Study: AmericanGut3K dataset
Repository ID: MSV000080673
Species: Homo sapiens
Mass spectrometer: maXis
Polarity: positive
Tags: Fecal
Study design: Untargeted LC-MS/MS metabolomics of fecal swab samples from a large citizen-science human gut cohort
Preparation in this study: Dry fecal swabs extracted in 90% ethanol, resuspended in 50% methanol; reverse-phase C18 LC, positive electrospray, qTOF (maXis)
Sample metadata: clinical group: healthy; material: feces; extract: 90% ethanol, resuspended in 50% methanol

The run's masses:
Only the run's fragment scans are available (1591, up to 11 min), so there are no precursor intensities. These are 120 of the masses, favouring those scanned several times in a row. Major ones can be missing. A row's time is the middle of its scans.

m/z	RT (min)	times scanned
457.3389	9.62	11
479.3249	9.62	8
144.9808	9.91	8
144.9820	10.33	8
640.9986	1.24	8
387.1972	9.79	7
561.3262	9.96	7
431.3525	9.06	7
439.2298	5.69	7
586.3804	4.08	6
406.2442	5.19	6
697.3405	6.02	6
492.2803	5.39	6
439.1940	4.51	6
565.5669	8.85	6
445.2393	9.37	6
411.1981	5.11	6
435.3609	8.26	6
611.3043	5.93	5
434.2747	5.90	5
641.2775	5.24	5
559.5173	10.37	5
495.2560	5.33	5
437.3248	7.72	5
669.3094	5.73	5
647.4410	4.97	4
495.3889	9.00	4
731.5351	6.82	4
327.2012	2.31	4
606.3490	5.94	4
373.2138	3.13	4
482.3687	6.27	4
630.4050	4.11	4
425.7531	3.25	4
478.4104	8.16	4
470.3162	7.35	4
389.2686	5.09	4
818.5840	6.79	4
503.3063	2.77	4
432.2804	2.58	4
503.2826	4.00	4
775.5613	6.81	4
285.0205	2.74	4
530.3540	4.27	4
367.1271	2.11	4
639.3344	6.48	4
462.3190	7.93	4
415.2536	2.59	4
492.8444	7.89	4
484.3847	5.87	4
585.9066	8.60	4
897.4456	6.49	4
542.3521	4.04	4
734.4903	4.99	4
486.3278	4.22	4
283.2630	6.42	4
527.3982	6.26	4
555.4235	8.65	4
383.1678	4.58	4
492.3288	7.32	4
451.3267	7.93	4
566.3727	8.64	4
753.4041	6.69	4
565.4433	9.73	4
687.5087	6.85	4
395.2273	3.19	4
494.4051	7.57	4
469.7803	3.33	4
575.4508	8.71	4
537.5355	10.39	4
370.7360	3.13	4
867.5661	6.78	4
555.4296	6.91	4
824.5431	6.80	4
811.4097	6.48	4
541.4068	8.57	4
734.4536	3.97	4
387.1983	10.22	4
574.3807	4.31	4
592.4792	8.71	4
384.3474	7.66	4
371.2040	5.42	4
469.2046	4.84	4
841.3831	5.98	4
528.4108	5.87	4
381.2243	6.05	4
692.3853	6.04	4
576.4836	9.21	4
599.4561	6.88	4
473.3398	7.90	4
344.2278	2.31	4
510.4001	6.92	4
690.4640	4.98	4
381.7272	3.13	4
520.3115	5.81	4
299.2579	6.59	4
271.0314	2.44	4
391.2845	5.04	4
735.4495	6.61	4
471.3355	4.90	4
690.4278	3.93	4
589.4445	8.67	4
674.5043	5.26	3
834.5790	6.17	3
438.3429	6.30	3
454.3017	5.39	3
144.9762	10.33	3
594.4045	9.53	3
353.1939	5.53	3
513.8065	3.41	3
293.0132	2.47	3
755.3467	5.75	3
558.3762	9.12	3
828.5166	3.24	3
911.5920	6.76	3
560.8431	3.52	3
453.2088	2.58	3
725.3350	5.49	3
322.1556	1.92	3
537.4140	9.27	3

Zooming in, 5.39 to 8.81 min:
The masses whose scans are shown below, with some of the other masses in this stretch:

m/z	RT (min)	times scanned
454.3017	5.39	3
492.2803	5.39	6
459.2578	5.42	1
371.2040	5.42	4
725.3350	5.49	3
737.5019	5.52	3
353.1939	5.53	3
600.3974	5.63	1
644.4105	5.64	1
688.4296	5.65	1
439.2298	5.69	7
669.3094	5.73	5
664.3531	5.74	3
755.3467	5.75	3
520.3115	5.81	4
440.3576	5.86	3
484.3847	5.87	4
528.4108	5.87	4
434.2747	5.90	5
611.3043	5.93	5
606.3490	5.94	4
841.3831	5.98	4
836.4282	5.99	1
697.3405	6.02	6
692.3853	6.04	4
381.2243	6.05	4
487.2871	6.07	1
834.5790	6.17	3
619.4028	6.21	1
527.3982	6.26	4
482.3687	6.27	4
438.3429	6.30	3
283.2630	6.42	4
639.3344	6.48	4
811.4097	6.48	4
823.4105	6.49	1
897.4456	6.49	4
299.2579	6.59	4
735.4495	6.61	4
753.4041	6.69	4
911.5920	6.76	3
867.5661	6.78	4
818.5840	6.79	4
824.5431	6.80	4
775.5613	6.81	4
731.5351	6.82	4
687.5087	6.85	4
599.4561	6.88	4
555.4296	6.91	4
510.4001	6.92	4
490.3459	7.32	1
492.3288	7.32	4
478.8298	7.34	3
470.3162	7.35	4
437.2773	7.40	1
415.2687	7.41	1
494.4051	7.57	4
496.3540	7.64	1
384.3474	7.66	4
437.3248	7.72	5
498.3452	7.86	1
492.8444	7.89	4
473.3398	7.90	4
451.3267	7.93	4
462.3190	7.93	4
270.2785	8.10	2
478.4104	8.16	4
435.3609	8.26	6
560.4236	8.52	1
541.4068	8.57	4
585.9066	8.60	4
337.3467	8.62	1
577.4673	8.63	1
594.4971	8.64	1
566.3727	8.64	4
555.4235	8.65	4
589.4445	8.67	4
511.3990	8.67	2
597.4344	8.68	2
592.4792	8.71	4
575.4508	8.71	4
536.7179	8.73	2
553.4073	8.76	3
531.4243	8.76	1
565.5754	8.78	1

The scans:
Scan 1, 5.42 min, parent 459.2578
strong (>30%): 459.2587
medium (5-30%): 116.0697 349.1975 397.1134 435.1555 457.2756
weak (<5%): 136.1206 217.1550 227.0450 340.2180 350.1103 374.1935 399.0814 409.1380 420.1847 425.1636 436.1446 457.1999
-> Best ion formula, uncertain: C21H40NaO9+. Another ion of the same compound would help confirm this.

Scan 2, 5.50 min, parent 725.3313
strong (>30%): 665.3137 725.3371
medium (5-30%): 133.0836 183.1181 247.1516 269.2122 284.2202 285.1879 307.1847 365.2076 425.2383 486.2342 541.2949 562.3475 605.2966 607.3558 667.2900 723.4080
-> Best ion formula, uncertain: C34H54NaO15+. A better scan would help confirm this.

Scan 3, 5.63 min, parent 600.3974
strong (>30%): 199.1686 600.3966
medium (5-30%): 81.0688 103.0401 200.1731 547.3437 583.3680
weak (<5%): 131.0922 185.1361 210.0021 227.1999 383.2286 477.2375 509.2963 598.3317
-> [M+NH4]+ of C28H54O12, probably CCCCCCCCCC(=O)OCCOCCOCCOCCOCCOCCOCCOCCOCC(=O)O. Class: Carboxylic acids and derivatives.
Ranked candidates for C28H54O12 [M+NH4]+: CCCCCCCCCC(=O)OCCOCCOCCOCCOCCOCCOCCOCCOCC(=O)O 73%; not listed 27%
Assigned peaks: 600.3966: C28H58NO12+ precursor; 583.3680: C28H55O12+ (NH3 lost); 547.3437: C28H51O10+ (2 H2O + NH3 lost); 199.1686: C12H23O2+ (*CCOC(=O)CCCCCCCCC); 81.0688: C6H9+

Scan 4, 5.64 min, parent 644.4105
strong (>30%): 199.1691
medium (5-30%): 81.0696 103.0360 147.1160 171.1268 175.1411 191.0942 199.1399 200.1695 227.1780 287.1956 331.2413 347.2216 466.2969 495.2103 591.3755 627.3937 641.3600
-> Fragments with one fitting formula: 147.1160 C11H15+, 81.0696 C6H9+.

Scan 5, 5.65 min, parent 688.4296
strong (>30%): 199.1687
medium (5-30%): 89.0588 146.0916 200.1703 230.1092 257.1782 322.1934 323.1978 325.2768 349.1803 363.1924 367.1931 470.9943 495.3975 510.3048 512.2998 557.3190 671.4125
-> Fragments with one fitting formula: 146.0916 C5H12N3O2+, 89.0588 C4H9O2+.

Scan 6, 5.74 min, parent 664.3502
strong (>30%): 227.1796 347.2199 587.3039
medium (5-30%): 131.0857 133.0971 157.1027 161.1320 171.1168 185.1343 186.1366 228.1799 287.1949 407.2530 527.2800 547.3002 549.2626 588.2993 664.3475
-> Best ion formula, uncertain: C31H54NO14+. Another ion of the same compound would help confirm this.
Assigned peaks: 664.3475: C31H54NO14+ precursor; 588.2993: C28H46NO12+ (C3H8O2 lost); 587.3039: C29H47O12+ (C2H7NO2 lost); 547.3002: C26H45NO11+•; 347.2199: C21H31O4+; 227.1796: C17H23+; 171.1168: C13H15+; 161.1320: C12H17+; 131.0857: C10H11+

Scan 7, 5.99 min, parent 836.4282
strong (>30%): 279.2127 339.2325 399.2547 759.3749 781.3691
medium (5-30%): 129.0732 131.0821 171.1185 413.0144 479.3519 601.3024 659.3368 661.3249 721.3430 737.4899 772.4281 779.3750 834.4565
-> Best ion formula, uncertain: C39H66NO18+. Another ion of the same compound would help confirm this.

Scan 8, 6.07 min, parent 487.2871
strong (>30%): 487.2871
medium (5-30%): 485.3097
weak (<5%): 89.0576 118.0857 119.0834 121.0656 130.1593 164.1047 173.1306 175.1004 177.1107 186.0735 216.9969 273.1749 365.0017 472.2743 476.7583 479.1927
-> Fragments with one fitting formula: 130.1593 C8H20N+, 121.0656 C8H9O+, 118.0857 C5H12NO2+.

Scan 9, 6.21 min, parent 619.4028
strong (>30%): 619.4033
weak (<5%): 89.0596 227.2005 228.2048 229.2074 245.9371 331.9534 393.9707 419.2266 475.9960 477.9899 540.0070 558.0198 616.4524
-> [M+Na]+ of C30H60O11; a weak lead is CCCCCCCCCCCC(=O)OCCOCCOCCOCCOCCOCCOCCOCCOCCO or something close to it.

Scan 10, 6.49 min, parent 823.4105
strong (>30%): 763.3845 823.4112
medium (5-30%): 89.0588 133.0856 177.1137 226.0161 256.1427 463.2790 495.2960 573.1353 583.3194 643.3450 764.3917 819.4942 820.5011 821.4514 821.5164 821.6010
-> Best ion formula, uncertain: C40H64NaO16+. A better scan would help confirm this.

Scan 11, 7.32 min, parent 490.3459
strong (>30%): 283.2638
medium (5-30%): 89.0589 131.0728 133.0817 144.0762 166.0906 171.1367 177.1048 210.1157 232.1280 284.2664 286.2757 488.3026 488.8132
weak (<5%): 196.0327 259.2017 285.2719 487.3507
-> Fragments with one fitting formula: 144.0762 C5H10N3O2+, 89.0589 C4H9O2+. Commonly read as 89.0589 (polyethylene glycol unit), though other structures fit.

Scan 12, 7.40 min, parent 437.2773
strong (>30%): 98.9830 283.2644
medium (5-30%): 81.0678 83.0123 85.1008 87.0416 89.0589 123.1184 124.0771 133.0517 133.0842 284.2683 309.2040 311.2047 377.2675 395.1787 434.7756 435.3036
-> Fragments with one fitting formula: 89.0589 C4H9O2+, 85.1008 C6H13+, 83.0123 C4H3O2+.

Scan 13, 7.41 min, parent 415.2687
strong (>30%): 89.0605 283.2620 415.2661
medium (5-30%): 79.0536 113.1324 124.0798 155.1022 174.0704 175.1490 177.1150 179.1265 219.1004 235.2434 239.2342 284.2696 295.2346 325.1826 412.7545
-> Fragments with one fitting formula: 113.1324 C8H17+, 89.0605 C4H9O2+, 79.0536 C6H7+. Commonly read as 89.0605 (polyethylene glycol unit), though other structures fit.

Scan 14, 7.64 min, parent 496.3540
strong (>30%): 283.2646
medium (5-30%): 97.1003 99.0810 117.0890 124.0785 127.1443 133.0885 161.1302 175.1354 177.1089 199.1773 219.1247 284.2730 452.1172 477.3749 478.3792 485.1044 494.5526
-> Fragments with one fitting formula: 99.0810 C6H11O+, 97.1003 C7H13+.

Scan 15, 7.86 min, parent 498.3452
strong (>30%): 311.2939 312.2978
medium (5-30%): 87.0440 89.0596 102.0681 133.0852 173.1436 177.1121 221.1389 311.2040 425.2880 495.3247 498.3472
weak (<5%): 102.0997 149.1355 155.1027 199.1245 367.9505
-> Fragments with one fitting formula: 89.0596 C4H9O2+, 87.0440 C4H7O2+. Commonly read as 89.0596 (polyethylene glycol unit), though other structures fit.

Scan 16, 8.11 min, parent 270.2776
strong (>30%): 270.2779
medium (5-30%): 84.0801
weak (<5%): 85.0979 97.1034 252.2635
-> Ion C17H36NO+, likely [M+H]+ of C17H35NO; structure open.

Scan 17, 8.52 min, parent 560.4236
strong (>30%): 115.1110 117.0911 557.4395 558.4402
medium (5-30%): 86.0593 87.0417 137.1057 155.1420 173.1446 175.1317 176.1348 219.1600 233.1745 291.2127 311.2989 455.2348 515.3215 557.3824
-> Fragments with one fitting formula: 117.0911 C6H13O2+, 86.0593 C4H8NO+.

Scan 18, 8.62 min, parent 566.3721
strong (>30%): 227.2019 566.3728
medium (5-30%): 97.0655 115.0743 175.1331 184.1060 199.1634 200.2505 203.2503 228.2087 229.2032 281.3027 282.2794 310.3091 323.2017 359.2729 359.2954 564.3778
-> Fragments with one fitting formula: 97.0655 C6H9O+.

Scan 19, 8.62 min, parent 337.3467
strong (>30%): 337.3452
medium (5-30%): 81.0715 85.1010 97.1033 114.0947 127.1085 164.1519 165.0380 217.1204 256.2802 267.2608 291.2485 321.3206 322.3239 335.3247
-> Best ion formula, uncertain: C23H45O+. A better scan would help confirm this.

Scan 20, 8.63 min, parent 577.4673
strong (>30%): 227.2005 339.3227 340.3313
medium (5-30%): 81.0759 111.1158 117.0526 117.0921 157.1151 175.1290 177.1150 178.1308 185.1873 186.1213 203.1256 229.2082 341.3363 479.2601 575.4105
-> Best ion formula, uncertain: C32H65O8+. A better scan would help confirm this.

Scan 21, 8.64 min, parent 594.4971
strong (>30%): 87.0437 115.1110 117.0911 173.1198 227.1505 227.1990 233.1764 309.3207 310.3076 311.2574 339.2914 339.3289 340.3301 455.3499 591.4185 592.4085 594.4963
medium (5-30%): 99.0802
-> Best ion formula, uncertain: C32H68NO8+. A better scan would help confirm this.

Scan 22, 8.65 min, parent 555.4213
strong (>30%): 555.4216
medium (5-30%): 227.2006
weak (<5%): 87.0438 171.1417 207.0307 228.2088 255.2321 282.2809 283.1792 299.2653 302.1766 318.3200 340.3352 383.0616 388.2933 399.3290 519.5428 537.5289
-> [M+Na]+ of C30H60O7; a weak lead is CCCCCCCCCCCC(=O)OCCOCCOCCOCCOCCOCCCCCCCC or something close to it. A better scan would help confirm this.
Assigned peaks: 555.4216: C30H60NaO7+ precursor; 255.2321: C16H31O2+; 227.2006: C14H27O2+; 87.0438: C4H7O2+

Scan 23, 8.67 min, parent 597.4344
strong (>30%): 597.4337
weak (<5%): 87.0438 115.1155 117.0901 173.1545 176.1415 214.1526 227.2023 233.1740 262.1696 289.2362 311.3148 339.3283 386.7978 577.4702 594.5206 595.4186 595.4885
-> Best ion formula, uncertain: C32H62NaO8+. Another ion of the same compound would help confirm this.

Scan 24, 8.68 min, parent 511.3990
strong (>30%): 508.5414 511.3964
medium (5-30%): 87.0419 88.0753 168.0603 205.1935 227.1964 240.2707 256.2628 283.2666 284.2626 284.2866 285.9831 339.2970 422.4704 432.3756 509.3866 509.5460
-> Best ion formula, uncertain: C28H56NaO6+. A better scan would help confirm this.

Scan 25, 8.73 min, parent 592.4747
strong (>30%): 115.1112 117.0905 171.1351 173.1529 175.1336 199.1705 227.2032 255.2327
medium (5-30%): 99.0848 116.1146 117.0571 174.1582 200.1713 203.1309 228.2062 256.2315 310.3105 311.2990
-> Best ion formula, uncertain: C32H66NO8+. A better scan would help confirm this.
Assigned peaks: 310.3105: C20H40NO+; 255.2327: C16H31O2+; 203.1309: C13H17NO+•; 175.1336: C9H19O3+; 173.1529: C10H21O2+; 117.0905: C6H13O2+; 115.1112: C7H15O+

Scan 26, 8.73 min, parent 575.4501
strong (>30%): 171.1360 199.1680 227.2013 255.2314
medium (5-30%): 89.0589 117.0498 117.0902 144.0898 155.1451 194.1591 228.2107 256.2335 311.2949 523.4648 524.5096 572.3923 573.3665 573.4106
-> Best ion formula, uncertain: C32H63O8+.
Ranked candidates for C32H62O8 [M+H]+: CCCCCCCCCCCC(=O)OCCOCCOCCOCCOCCOC(=O)CCCCCCCCC 13%; CCCCCCCCCCCCCCCCCC(=O)OCCOCCOCCOCCOCCOC(=O)CCC 3%; not listed 84%
Assigned peaks: 311.2949: C20H39O2+; 255.2314: C16H31O2+; 227.2013: C14H27O2+; 199.1680: C12H23O2+; 117.0902: C6H13O2+

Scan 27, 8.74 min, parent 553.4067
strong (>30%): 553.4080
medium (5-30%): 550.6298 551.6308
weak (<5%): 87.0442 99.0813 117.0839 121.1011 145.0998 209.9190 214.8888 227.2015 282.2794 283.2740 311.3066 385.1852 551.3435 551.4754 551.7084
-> Best ion formula, uncertain: C30H58NaO7+. Another ion of the same compound would help confirm this.

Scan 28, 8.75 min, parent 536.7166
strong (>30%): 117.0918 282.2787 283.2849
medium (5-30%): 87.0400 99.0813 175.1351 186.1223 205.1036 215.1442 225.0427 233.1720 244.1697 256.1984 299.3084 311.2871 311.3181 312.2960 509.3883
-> Fragments with one fitting formula: 117.0918 C6H13O2+, 99.0813 C6H11O+.

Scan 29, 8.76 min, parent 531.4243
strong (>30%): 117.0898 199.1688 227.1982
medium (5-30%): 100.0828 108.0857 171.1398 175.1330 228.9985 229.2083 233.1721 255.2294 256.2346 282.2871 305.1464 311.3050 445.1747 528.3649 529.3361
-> Best ion formula, uncertain: C30H59O7+. Much of the strong signal is not assigned to this ion.

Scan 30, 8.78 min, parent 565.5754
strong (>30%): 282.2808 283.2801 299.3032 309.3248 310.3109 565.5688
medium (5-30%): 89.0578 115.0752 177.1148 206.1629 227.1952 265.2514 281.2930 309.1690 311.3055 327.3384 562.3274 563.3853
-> Not annotated.

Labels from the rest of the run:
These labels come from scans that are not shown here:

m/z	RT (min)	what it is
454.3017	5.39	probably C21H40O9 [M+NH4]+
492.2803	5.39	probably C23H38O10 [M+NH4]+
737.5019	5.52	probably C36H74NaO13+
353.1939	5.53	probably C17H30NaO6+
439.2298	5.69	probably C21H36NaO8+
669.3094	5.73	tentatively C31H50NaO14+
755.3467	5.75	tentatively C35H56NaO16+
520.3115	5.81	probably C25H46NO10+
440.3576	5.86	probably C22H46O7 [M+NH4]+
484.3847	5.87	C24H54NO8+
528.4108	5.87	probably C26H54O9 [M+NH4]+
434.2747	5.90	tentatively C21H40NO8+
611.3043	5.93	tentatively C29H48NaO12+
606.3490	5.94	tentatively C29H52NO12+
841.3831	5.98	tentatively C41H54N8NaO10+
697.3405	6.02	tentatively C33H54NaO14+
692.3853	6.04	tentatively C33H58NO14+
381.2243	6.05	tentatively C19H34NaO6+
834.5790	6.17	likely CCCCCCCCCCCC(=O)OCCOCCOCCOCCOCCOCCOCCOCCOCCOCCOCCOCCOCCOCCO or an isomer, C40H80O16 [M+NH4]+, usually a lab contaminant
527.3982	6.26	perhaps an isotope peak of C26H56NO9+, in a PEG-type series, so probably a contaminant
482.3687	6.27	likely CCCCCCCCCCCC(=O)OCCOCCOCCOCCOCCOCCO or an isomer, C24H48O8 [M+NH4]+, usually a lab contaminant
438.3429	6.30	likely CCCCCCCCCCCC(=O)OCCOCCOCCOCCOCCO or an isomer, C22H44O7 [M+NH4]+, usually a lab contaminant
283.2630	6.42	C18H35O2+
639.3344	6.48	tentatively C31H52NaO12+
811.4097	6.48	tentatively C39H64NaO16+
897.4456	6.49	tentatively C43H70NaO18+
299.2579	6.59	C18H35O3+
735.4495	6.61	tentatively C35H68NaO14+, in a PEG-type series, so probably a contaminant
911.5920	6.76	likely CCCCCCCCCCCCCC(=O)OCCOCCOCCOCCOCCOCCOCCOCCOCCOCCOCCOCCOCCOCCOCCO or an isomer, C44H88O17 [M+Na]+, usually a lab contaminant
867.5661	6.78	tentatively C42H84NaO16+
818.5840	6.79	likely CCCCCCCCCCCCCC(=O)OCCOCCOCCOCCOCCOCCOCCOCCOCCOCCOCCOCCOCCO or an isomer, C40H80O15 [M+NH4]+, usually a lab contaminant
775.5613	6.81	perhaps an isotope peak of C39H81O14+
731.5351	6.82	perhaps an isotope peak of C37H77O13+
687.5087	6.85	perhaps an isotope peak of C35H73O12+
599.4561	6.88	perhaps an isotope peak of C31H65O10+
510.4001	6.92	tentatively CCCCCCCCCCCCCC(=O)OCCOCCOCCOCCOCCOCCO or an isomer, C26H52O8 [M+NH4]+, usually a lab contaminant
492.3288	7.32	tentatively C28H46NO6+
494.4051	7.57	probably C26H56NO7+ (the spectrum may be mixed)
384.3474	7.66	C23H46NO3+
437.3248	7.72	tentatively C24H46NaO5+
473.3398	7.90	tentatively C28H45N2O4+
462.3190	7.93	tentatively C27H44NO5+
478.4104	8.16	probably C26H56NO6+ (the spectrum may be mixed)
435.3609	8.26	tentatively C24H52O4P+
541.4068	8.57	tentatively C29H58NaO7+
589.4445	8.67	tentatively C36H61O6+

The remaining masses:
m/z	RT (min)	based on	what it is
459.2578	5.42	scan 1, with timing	probably [M+Na]+ of the molecule that gives 454.3017 (C21H40O9)
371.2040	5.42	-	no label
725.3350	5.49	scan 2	tentatively C34H54NaO15+
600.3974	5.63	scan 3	likely CCCCCCCCCC(=O)OCCOCCOCCOCCOCCOCCOCCOCCOCC(=O)O, C28H54O12 [M+NH4]+, usually a lab contaminant
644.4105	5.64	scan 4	no label
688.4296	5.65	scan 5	no label
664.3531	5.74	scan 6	tentatively C31H54NO14+
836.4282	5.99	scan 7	tentatively C39H66NO18+
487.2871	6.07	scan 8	no label
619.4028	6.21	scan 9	tentatively CCCCCCCCCCCC(=O)OCCOCCOCCOCCOCCOCCOCCOCCOCCO or an isomer, C30H60O11 [M+Na]+, usually a lab contaminant
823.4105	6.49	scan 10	tentatively C40H64NaO16+
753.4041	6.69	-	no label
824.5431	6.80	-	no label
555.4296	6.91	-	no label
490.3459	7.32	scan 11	no label
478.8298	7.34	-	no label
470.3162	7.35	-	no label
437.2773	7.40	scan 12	no label
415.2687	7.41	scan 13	no label
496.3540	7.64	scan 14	no label
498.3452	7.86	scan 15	no label
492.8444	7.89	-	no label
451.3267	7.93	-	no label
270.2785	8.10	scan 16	probably C17H35NO [M+H]+
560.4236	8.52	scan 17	no label
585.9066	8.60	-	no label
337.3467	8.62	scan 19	tentatively C23H45O+
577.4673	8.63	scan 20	tentatively C32H65O8+
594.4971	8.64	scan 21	tentatively C32H68NO8+
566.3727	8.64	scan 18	no label
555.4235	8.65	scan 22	tentatively CCCCCCCCCCCC(=O)OCCOCCOCCOCCOCCOCCCCCCCC or an isomer, C30H60O7 [M+Na]+, usually a lab contaminant
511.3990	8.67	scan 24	tentatively C28H56NaO6+
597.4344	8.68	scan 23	tentatively C32H62NaO8+
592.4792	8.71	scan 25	tentatively C32H66NO8+
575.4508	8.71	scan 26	tentatively C32H63O8+
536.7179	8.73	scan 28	no label
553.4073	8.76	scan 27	tentatively C30H58NaO7+
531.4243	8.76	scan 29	tentatively C30H59O7+ (the spectrum may be mixed)
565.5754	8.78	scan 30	no label

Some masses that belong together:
- At 5.39 min, 2 masses probably come from one molecule, C21H40O9: 454.3017 [M+NH4]+ and 459.2578 [M+Na]+.